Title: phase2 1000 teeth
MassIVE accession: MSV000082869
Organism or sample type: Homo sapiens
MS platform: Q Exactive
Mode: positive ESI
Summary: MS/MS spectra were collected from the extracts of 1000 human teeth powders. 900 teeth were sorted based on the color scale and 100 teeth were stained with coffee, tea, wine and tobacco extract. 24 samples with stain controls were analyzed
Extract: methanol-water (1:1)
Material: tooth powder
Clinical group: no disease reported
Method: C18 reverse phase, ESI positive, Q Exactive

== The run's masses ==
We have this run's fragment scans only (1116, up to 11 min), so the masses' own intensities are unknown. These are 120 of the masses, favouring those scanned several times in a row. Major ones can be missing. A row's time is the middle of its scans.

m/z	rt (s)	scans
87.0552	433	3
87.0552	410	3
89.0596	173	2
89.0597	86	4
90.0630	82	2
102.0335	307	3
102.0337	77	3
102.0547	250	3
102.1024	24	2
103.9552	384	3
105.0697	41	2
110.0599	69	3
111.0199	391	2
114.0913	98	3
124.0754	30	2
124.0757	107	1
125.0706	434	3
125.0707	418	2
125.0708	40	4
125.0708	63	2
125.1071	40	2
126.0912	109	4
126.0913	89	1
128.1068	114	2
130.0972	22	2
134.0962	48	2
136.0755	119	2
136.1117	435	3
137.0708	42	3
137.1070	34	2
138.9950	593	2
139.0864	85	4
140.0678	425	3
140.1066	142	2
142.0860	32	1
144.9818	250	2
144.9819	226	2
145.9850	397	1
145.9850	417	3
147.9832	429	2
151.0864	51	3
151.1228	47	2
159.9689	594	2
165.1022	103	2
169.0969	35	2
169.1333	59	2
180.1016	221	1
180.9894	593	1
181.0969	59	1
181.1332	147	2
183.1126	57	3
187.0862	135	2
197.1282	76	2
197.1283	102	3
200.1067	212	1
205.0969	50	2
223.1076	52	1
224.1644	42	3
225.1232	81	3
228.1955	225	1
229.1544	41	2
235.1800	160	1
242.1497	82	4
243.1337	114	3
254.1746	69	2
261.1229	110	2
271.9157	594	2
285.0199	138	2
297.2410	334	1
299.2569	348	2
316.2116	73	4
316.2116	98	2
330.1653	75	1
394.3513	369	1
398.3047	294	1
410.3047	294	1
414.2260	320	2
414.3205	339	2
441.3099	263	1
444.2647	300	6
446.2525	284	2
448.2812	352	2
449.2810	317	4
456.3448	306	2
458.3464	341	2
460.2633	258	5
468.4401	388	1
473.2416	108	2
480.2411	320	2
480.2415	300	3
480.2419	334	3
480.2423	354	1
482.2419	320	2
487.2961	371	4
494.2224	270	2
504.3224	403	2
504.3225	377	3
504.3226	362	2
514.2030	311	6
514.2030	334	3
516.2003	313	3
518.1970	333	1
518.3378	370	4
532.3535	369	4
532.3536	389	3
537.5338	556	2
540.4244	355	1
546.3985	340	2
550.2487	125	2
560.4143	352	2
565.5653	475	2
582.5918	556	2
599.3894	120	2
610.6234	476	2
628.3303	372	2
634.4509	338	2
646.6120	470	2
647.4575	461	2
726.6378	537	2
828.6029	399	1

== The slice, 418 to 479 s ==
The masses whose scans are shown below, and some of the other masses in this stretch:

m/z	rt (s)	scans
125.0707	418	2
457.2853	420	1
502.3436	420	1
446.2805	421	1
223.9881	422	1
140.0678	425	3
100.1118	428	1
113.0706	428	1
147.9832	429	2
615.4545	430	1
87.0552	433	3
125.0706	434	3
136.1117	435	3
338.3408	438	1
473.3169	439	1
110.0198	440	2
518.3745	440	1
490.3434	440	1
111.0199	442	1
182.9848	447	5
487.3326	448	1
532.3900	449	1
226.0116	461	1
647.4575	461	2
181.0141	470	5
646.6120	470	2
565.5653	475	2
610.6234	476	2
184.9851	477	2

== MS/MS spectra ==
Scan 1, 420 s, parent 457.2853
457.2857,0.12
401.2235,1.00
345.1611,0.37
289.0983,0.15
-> Likely formula C28H41O3P ([M+H]+, ion C28H42O3P+).
Peaks: m/z 289.0983 C16H18O3P+ (loss of C12H24); m/z 345.1611 C20H26O3P+ (loss of C8H16); m/z 401.2235 C24H34O3P+ (loss of C4H8); m/z 457.2857 C28H42O3P+ precursor
Structure candidates for C28H41O3P [M+H]+, most likely first: 0.27 CC(C)(C)c1cc(C(C)(C)C)c2op(O)oc3c(C(C)(C)C)cc(C(C)(C)C)cc3c2c1; 0.73 something else

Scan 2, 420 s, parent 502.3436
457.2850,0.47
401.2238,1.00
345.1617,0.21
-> Precursor loses C2H7N to 457.2850. Formula candidates: C30H49NO3P+, score 0.18.

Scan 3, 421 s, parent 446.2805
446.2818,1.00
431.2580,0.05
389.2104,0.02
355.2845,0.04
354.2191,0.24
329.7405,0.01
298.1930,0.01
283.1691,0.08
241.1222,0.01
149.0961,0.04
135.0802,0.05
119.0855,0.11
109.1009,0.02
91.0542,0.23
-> Tentative composition C27H41ClNO2+.
Peaks: m/z 91.0542 C7H7+; m/z 109.1009 C8H13+; m/z 119.0855 C9H11+; m/z 135.0802 C9H11O+; m/z 149.0961 C10H13O+; m/z 241.1222 C16H17O2+; m/z 283.1691 C19H23O2+ (loss of C8H18ClN); m/z 298.1930 C17H29ClNO+ (loss of C10H12O); m/z 354.2191 C20H33ClNO2+ (loss of C7H8); m/z 431.2580 C26H38ClNO2+•; m/z 446.2818 C27H41ClNO2+ precursor
Structure candidates for C27H41ClNO2 [M]+, most likely first: 0.13 Strepthonium A, CC(C)(C)CC(C)(C)c1ccc(OCCOCC[N+](C)(C)Cc2ccccc2)c(Cl)c1; 0.87 something else

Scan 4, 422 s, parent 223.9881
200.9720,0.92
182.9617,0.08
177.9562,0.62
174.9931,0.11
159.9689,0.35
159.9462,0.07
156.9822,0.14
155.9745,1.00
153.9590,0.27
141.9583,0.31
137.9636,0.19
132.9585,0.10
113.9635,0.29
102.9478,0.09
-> Reads as inorganic or metal-containing ion.

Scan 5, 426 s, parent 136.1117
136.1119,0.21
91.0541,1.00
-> Ion formula C9H14N+; adduct and structure open. This scan alone may not settle the call.
Peaks: m/z 91.0541 C7H7+ (loss of C2H7N); m/z 136.1119 C9H14N+ precursor

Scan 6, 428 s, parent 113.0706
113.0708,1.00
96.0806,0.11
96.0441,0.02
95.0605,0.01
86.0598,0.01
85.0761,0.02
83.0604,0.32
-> Likely formula C5H8N2O ([M+H]+, ion C5H9N2O+).
Peaks: m/z 83.0604 C4H7N2+ (loss of CH2O); m/z 85.0761 C4H9N2+ (loss of CO); m/z 86.0598 C4H8NO+ (loss of HCN); m/z 95.0605 C5H7N2+ (loss of H2O); m/z 96.0441 C5H6NO+ (loss of NH3); m/z 113.0708 C5H9N2O+ precursor

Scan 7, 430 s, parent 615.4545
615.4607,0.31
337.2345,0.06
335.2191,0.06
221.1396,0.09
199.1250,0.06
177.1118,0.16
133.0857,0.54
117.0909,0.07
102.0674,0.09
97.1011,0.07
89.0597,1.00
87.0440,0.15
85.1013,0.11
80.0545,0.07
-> Tentative composition C36H64NaO6+. This scan alone may not settle the call.
Peaks: m/z 85.1013 C6H13+; m/z 87.0440 C4H7O2+; m/z 97.1011 C7H13+; m/z 117.0909 C6H13O2+; m/z 335.2191 C18H32NaO4+; m/z 337.2345 C18H34NaO4+; m/z 615.4607 C36H64NaO6+ precursor

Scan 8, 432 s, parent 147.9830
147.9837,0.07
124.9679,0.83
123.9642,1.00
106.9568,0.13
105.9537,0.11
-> Reads as inorganic or metal-containing ion.

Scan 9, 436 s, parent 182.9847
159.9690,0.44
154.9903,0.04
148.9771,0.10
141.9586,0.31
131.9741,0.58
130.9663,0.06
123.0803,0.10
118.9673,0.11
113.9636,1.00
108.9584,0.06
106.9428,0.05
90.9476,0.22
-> Reads as inorganic or metal-containing ion.

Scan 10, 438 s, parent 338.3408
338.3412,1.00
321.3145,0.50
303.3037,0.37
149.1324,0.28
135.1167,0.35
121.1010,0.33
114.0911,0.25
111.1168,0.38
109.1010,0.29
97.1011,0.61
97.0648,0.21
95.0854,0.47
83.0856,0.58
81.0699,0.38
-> Likely formula C22H43NO ([M+H]+, ion C22H44NO+).
Peaks: m/z 81.0699 C6H9+; m/z 83.0856 C6H11+; m/z 95.0854 C7H11+; m/z 97.0648 C6H9O+; m/z 97.1011 C7H13+; m/z 109.1010 C8H13+; m/z 111.1168 C8H15+; m/z 114.0911 C6H12NO+; m/z 121.1010 C9H13+; m/z 135.1167 C10H15+; m/z 149.1324 C11H17+; m/z 303.3037 C22H39+ (loss of H2O + NH3); m/z 321.3145 C22H41O+ (loss of NH3); m/z 338.3412 C22H44NO+ precursor

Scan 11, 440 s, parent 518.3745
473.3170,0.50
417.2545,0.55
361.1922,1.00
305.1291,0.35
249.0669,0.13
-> Precursor loses C2H7N to 473.3170. Formula candidates: C31H53NO3P+, score 0.24.

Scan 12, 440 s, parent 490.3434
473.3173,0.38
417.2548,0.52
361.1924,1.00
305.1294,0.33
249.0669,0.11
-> Tentative composition C29H49NO3P+.
Peaks: m/z 249.0669 C13H14O3P+; m/z 305.1294 C17H22O3P+ (loss of C12H27N); m/z 361.1924 C21H30O3P+ (loss of C8H19N); m/z 417.2548 C25H38O3P+ (loss of C4H11N); m/z 473.3173 C29H46O3P+ (loss of NH3)

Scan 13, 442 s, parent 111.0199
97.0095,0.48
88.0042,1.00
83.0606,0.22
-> Tentative composition C2H8O3P+. This scan alone may not settle the call.

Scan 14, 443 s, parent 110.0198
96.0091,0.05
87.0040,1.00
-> Reads as inorganic or metal-containing ion. This scan alone may not settle the call.

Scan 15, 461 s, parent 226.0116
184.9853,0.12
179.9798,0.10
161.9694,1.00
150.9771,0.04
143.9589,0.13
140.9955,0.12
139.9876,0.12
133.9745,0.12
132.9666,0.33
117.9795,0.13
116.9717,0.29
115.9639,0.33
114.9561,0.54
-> Reads as inorganic or metal-containing ion.

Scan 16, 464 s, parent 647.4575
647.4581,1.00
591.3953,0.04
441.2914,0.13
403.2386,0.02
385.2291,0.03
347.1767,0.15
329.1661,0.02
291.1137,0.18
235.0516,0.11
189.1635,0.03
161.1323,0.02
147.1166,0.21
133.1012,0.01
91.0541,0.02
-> Tentatively Irgafos 168, CC(C)(C)c1ccc(OP(Oc2ccc(C(C)(C)C)cc2C(C)(C)C)Oc2ccc(C(C)(C)C)cc2C(C)(C)C)c(C(C)(C)C)c1 (C42H63O3P, [M+H]+). Class: Benzene and substituted derivatives.
Peaks: m/z 91.0541 C7H7+; m/z 133.1012 C10H13+; m/z 147.1166 C11H15+; m/z 161.1323 C12H17+; m/z 189.1635 C14H21+; m/z 235.0516 C12H12O3P+; m/z 291.1137 C16H20O3P+; m/z 347.1767 C20H28O3P+; m/z 403.2386 C24H36O3P+; m/z 591.3953 C38H56O3P+ (loss of C4H8); m/z 647.4581 C42H64O3P+ precursor
Structure candidates for C42H63O3P [M+H]+, most likely first: 0.62 Irgafos 168, CC(C)(C)c1ccc(OP(Oc2ccc(C(C)(C)C)cc2C(C)(C)C)Oc2ccc(C(C)(C)C)cc2C(C)(C)C)c(C(C)(C)C)c1; 0.04 tris(3,5-ditert-butylphenyl) phosphite, CC(C)(C)c1cc(OP(Oc2cc(C(C)(C)C)cc(C(C)(C)C)c2)Oc2cc(C(C)(C)C)cc(C(C)(C)C)c2)cc(C(C)(C)C)c1; 0.34 something else

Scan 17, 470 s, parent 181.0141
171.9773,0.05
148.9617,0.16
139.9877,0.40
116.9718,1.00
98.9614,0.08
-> Reads as inorganic or metal-containing ion.

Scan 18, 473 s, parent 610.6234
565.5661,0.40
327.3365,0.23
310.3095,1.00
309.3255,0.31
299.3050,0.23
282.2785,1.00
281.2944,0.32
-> Precursor loses C2H7N to 565.5661. Formula candidates: C38H80N3O2+, score 0.83. The first would be C38H79N3O2 as [M+H]+. Under C38H80N3O2+: peaks explained: 565.5661 C36H73N2O2+, 327.3365 C20H43N2O+, 310.3095 C20H40NO+, 309.3255 C20H41N2+, 299.3050 C18H39N2O+, 282.2785 C18H36NO+, 281.2944 C18H37N2+.

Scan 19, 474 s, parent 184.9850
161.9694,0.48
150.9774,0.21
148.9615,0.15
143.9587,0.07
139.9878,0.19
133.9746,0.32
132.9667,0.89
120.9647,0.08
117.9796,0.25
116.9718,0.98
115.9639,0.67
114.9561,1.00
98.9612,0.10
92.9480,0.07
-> Reads as inorganic or metal-containing ion.

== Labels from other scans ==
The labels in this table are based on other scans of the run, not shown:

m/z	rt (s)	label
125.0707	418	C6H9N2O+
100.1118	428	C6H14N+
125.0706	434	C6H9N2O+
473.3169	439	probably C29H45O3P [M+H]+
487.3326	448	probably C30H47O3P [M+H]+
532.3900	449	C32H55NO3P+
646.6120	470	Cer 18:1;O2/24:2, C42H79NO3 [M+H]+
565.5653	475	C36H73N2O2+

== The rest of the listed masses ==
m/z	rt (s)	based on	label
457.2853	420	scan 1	probably C28H41O3P [M+H]+
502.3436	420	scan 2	unknown
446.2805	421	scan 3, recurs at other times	tentatively C27H41ClNO2+ (perhaps background, or a peak's tail)
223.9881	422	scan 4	probably an inorganic or metal-containing ion
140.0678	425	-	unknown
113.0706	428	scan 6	probably C5H8N2O [M+H]+
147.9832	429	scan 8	probably an inorganic or metal-containing ion
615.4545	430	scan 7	tentatively C36H64NaO6+
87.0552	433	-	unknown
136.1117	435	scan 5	probably C9H14N+
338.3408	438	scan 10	probably C22H43NO [M+H]+
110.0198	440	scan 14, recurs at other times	probably an inorganic or metal-containing ion (perhaps background, or a peak's tail)
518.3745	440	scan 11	unknown
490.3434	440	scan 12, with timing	probably [M+NH4]+ of the molecule that gives 473.3169 (C29H45O3P)
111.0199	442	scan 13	tentatively C2H8O3P+
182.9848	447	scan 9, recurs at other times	probably an inorganic or metal-containing ion (perhaps background, or a peak's tail)
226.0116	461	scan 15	probably an inorganic or metal-containing ion
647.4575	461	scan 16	tentatively Irgafos 168, C42H63O3P [M+H]+, usually a lab contaminant
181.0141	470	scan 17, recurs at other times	probably an inorganic or metal-containing ion (perhaps background, or a peak's tail)
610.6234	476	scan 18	unknown
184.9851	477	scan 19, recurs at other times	probably an inorganic or metal-containing ion (perhaps background, or a peak's tail)

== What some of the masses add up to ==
- At 439 s, 2 masses probably come from one molecule, C29H45O3P: 473.3169 [M+H]+ and 490.3434 [M+NH4]+.